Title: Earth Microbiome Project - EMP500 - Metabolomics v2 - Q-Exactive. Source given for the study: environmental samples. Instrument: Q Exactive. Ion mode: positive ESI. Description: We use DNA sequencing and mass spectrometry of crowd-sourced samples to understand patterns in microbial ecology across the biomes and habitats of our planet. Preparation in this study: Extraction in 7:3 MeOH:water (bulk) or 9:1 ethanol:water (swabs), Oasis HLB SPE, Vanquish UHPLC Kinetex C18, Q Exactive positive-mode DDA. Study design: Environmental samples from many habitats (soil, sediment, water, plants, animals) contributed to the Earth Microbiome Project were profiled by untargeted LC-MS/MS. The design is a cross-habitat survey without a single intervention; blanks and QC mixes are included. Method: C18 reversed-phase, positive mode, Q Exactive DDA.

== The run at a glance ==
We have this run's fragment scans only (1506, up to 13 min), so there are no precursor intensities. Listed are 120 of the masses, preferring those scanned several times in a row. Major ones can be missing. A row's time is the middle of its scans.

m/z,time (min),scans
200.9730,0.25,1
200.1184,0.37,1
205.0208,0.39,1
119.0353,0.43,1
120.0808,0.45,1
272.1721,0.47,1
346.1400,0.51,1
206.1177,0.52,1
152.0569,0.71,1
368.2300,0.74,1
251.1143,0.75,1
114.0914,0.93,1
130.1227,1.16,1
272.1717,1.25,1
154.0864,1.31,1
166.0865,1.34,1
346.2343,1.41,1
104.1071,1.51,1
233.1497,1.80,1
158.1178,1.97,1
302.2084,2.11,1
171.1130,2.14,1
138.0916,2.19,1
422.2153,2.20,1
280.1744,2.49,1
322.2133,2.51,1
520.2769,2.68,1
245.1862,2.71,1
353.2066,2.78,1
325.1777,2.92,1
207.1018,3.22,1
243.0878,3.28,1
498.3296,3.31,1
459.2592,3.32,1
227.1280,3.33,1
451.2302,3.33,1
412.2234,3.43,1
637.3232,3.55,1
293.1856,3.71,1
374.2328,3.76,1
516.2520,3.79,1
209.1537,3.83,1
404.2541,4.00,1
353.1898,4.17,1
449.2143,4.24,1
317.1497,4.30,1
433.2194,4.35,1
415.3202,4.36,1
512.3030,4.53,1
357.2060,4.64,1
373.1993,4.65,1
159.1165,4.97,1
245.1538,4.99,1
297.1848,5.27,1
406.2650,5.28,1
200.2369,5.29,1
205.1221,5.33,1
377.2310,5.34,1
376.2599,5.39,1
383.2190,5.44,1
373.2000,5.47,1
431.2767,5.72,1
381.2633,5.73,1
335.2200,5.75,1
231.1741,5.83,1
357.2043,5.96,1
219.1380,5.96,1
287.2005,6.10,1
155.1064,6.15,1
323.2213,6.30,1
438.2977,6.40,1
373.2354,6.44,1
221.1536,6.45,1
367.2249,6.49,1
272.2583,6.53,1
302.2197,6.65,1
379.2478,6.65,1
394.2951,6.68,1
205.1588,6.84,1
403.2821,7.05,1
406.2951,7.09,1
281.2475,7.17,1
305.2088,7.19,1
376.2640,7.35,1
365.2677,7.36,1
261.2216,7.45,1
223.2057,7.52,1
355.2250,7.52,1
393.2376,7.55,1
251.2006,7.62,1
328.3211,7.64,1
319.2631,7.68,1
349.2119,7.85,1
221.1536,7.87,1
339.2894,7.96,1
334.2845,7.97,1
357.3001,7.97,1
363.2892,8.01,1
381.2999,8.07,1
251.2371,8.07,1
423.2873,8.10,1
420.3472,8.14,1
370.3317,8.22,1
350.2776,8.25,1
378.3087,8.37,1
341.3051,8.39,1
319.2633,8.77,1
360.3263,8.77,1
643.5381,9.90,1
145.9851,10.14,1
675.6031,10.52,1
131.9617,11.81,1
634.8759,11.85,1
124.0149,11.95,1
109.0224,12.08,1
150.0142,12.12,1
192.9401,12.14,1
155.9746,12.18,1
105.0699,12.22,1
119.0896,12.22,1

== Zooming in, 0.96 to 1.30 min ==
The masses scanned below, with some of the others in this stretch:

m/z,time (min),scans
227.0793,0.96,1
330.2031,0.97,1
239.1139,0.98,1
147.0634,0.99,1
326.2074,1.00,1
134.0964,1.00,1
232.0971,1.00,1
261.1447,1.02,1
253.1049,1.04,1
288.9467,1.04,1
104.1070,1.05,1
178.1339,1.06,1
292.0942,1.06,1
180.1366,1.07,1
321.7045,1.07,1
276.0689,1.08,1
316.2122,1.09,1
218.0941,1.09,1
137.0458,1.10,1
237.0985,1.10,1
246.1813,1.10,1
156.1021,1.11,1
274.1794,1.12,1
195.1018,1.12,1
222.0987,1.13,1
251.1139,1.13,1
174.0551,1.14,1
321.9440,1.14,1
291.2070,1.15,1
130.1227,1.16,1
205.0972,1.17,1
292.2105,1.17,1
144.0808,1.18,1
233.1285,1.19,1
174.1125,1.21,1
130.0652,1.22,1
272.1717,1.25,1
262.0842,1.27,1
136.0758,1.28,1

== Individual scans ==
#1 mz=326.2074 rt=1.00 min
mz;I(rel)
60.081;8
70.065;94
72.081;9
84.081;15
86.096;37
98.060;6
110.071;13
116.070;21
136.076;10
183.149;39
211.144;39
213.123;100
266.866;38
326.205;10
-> Fragments: 213.123 C10H17N2O3+, 70.065 C4H8N+. [M+H]+ of C16H27N3O4; a weak lead is Ile-Pro-Pro, CCC(C)C(N)C(=O)N1CCCC1C(=O)N1CCCC1C(=O)O or something close to it. Confidence 0.55. Class: Polypeptides.

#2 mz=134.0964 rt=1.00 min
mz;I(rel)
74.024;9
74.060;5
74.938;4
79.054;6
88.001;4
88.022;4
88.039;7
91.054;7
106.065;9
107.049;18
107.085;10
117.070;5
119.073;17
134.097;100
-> Neutral losses: NH3 to 117.070, HCN to 107.085, C2H4 to 106.065. Fragment formulas: 107.085 C8H11+, 106.065 C7H8N+, 91.054 C7H7+, 79.054 C6H7+. Ion formula C9H12N+; adduct and structure open. Confidence 0.99.
Ranked candidates for C9H13NO [M+H-H2O]+:
  4-Hydroxyamphetamine, CC(N)Cc1ccc(O)cc1: 0.22
  Gepefrine, CC(N)Cc1cccc(O)c1: 0.07
  4-(1-aminopropyl)phenol, CCC(N)c1ccc(O)cc1: 0.06
  Cathine, CC(N)C(O)c1ccccc1: 0.05
  other: 0.60

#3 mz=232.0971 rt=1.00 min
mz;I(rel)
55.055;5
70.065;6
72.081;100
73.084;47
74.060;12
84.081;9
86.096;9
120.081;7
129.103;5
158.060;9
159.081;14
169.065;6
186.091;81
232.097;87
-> Neutral losses: CH2O2 to 186.091. Assigned product ions: 186.091 C12H12NO+, 159.081 C11H11O+. Ion formula C13H14NO3+; adduct and structure open.

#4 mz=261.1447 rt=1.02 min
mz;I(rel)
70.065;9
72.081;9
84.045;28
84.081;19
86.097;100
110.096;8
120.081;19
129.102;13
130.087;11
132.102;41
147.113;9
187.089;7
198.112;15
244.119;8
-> The precursor loses C5H7NO3 (pyroglutamic acid) to 132.102. Characteristic ions: 86.097 leucine/isoleucine immonium. Tentative: gamma-Glutamylleucine (C11H20N2O5, [M+H]+), CC(C)CC(NC(=O)CCC(N)C(=O)O)C(=O)O, or a close isomer. Compound class: Carboxylic acids and derivatives.

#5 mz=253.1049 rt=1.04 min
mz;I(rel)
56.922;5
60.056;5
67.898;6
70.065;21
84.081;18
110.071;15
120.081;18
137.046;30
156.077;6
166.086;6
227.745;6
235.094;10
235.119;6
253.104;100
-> Neutral losses: H2O to 235.094. Tentative formulas, best first: C9H13N6O3+ 0.78. Top candidate: [M+H]+ of C9H12N6O3. Assuming C9H13N6O3+: assigned ions: 137.046 C5H5N4O+, 70.065 C4H8N+. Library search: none.

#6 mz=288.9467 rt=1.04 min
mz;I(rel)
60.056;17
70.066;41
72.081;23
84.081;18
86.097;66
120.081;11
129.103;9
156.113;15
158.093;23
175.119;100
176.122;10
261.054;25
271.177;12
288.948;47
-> By mass alone: 86.097 C5H12N+, 84.081 C5H10N+, 72.081 C4H10N+, 70.066 C4H8N+. No formula scored well. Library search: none.

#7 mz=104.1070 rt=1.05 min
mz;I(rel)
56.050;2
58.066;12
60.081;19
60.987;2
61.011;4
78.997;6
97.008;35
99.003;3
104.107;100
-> Neutral losses: C2H6O to 58.066. Peaks explained: 60.081 C3H10N+, 58.066 C3H8N+, 56.050 C3H6N+. Ion formula C5H14NO+; adduct and structure open.

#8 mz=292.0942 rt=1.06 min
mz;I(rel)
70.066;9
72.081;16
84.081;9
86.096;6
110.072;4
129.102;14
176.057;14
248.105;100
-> Neutral losses: CO2 to 248.105. Tentative composition C16H15NNaO3+. Another ion of the same compound would help confirm this. Confidence 0.55.

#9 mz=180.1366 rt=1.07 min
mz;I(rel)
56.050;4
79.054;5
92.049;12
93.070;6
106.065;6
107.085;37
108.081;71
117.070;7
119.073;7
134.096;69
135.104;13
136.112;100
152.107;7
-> By mass alone: 136.112 C9H14N+, 134.096 C9H12N+, 108.081 C7H10N+, 107.085 C8H11+, 92.049 C6H6N+. No formula scored well. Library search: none.

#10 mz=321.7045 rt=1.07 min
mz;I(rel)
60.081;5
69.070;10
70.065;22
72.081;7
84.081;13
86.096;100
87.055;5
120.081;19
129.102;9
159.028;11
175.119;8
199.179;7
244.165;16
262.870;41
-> By mass alone: 120.081 C8H10N+, 86.096 C5H12N+, 84.081 C5H10N+, 70.065 C4H8N+, 69.070 C5H9+. No formula scored well. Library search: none.

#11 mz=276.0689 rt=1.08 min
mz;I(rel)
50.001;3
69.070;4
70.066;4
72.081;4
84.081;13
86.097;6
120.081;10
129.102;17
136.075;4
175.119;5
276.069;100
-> By mass alone: 120.081 C8H10N+, 72.081 C4H10N+, 70.066 C4H8N+, 69.070 C5H9+. No formula scored well. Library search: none.

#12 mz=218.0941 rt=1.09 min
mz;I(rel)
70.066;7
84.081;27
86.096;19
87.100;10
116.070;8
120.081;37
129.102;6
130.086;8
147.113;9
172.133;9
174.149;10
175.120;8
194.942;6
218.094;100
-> Tentative composition C11H17KNO+. Another ion of the same compound would help confirm this. Confidence 0.57.

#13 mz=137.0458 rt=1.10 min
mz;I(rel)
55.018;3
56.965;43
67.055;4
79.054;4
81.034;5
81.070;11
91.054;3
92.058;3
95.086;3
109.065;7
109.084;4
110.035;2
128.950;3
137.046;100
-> Ion formula C5H5N4O+; adduct and structure open. This scan alone may not settle the call.

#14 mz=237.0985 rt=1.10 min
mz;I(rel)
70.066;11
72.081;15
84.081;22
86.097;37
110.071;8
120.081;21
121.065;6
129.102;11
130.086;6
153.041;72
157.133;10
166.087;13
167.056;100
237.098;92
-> Tentative formulas, best first: C10H13N4O3+ 0.83. Top candidate: [M+H]+ of C10H12N4O3. Assuming C10H13N4O3+: peaks explained: 167.056 C6H7N4O2+, 166.087 C9H12NO2+, 153.041 C5H5N4O2+, 120.081 C8H10N+, 84.081 C5H10N+, 72.081 C4H10N+. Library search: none.

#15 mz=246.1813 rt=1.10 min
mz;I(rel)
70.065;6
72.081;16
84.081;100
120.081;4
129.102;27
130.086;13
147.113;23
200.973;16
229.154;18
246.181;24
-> Assigned ions: 147.113 C6H15N2O2+, 129.102 C6H13N2O+, 84.081 C5H10N+. Ion C11H24N3O3+, likely [M+H]+ of C11H23N3O3; structure open. Confidence 0.97. Class: Carboxylic acids and derivatives.

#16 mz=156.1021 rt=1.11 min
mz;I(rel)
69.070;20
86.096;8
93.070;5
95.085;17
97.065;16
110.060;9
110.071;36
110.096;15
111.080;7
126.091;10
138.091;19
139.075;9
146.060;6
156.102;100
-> Neutral losses: H2O to 138.091, CH2O to 126.091, CH2O2 to 110.096, C2H6O to 110.060. Fragments: 138.091 C8H12NO+, 69.070 C5H9+. Ion formula C8H14NO2+; adduct and structure open. Confidence 0.91.

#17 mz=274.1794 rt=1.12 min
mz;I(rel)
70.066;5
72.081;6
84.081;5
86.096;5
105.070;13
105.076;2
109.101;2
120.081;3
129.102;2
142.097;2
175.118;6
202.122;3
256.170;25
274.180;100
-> Neutral losses: H2O to 256.170. Tentative composition C17H24NO2+. This scan alone may not settle the call. Confidence 0.81.

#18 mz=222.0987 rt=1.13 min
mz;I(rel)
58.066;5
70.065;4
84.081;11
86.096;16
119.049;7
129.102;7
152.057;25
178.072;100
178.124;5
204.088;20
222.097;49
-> Assigned ions: 204.088 C9H10N5O+, 178.072 C7H8N5O+, 152.057 C5H6N5O+. Ion formula C9H12N5O2+; adduct and structure open. Confidence 0.98.

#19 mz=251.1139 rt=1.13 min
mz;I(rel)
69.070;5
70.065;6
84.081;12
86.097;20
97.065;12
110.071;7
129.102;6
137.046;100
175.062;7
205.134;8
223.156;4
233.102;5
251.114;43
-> Assigned ions: 175.062 C8H7N4O+, 137.046 C5H5N4O+, 110.071 C5H8N3+, 97.065 C6H9O+, 86.097 C5H12N+, 84.081 C5H10N+. Ion C11H15N4O3+, likely [M+H]+ of C11H14N4O3; structure open. Confidence 0.90.

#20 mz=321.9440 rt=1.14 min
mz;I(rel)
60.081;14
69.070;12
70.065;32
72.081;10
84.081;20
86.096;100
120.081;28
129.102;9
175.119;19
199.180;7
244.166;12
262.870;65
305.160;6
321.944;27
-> Neutral losses: C3H9N to 262.870. Assigned product ions: 262.870 C7H5Br2O+, 120.081 C8H10N+, 86.096 C5H12N+, 70.065 C4H8N+. Tentative composition C10H14Br2NO+. Confidence 0.74.

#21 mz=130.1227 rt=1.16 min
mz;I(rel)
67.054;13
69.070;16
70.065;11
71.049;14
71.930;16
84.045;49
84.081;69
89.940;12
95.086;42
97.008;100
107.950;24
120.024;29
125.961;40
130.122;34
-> Neutral losses: H2O + NH3 to 95.086, C2H6O to 84.081, C3H9N to 71.049. Tentative composition C7H16NO+. This scan alone may not settle the call.

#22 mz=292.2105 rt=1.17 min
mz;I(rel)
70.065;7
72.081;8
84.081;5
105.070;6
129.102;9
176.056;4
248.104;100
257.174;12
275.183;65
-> Neutral losses: NH3 to 275.183, H2O + NH3 to 257.174. By mass alone: 129.102 C6H13N2O+, 105.070 C8H9+, 84.081 C5H10N+, 72.081 C4H10N+, 70.065 C4H8N+. No formula scored well. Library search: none.

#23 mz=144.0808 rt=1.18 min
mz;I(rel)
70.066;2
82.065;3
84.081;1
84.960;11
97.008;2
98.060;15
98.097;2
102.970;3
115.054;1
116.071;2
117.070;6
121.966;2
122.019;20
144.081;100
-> Neutral losses: HCN to 117.070. Ion formula C10H10N+; adduct and structure open. This scan alone may not settle the call.

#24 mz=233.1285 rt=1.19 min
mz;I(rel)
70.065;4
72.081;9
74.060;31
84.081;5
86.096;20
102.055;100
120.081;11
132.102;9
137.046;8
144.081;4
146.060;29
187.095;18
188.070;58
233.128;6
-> Neutral losses: C2H7N to 188.070. Peaks explained: 188.070 C11H10NO2+, 102.055 C4H8NO2+, 74.060 C3H8NO+. [M+H]+ of C13H16N2O2; best candidate, uncertain: 2-(dimethylamino)-3-(1H-indol-3-yl)propanoic acid, CN(C)C(Cc1c[nH]c2ccccc12)C(=O)O. Confidence 0.67.
Ranked candidates for C13H16N2O2 [M+H]+:
  2-(dimethylamino)-3-(1H-indol-3-yl)propanoic acid, CN(C)C(Cc1c[nH]c2ccccc12)C(=O)O: 0.67
  other: 0.33

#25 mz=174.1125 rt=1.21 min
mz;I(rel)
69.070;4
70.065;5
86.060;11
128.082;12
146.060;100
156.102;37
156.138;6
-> Neutral losses: H2O to 156.102. Fragments: 156.102 C8H14NO2+, 86.060 C4H8NO+, 70.065 C4H8N+, 69.070 C5H9+. Tentative composition C8H16NO3+.

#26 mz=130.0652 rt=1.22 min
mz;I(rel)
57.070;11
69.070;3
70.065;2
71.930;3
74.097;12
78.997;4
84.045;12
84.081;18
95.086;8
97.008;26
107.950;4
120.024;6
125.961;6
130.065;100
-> Tentative composition C9H8N+.

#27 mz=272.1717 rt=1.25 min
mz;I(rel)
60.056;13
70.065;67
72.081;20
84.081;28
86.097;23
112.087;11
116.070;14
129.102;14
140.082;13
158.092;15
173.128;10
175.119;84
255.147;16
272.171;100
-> [M+H]+ of C11H21N5O3; a weak lead is Prolylarginine, N=C(N)NCCCC(NC(=O)C1CCCN1)C(=O)O or something close to it. Confidence 0.51. Class: Carboxylic acids and derivatives. This scan alone may not settle the call.

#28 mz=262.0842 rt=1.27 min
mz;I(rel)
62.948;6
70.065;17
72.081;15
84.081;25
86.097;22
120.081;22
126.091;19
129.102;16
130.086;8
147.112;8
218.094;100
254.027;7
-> Neutral losses: CO2 to 218.094. By mass alone: 126.091 C7H12NO+, 120.081 C8H10N+, 86.097 C5H12N+, 84.081 C5H10N+, 70.065 C4H8N+. Tentative formulas, best first: C12H17KNO3+ 0.09. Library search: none.

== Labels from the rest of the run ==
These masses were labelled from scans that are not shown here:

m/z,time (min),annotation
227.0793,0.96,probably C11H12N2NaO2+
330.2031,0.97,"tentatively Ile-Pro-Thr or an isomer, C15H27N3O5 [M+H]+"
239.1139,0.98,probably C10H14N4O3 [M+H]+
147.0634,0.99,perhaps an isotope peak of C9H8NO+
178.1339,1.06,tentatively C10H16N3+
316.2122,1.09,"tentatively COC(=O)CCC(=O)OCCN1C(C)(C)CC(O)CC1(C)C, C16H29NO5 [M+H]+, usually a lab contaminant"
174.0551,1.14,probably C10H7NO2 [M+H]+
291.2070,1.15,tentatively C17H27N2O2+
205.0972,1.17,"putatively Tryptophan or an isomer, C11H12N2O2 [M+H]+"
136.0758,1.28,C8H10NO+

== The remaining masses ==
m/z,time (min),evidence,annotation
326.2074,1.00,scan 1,"tentatively Ile-Pro-Pro or an isomer, C16H27N3O4 [M+H]+"
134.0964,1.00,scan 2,C9H12N+
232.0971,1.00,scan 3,probably C13H14NO3+
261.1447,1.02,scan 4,"tentatively gamma-Glutamylleucine or an isomer, C11H20N2O5 [M+H]+"
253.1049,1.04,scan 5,unlabelled
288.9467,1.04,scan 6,unlabelled
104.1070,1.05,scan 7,probably C5H14NO+
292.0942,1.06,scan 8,tentatively C16H15NNaO3+
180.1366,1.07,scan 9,unlabelled
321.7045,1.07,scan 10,unlabelled
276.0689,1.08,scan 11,unlabelled
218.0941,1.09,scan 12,tentatively C11H17KNO+
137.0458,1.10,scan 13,probably C5H5N4O+
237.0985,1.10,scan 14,unlabelled
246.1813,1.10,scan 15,probably C11H23N3O3 [M+H]+
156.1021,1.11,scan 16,C8H14NO2+
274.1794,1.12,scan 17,tentatively C17H24NO2+
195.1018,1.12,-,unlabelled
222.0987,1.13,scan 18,C9H12N5O2+
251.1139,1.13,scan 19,probably C11H14N4O3 [M+H]+
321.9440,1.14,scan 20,tentatively C10H14Br2NO+
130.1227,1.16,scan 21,tentatively C7H16NO+
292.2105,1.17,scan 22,unlabelled
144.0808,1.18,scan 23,probably C10H10N+
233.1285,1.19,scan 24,"tentatively 2-(dimethylamino)-3-(1H-indol-3-yl)propanoic acid, C13H16N2O2 [M+H]+"
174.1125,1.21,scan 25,tentatively C8H16NO3+
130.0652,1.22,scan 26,tentatively C9H8N+
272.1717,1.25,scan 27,"tentatively Prolylarginine or an isomer, C11H21N5O3 [M+H]+"
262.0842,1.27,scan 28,unlabelled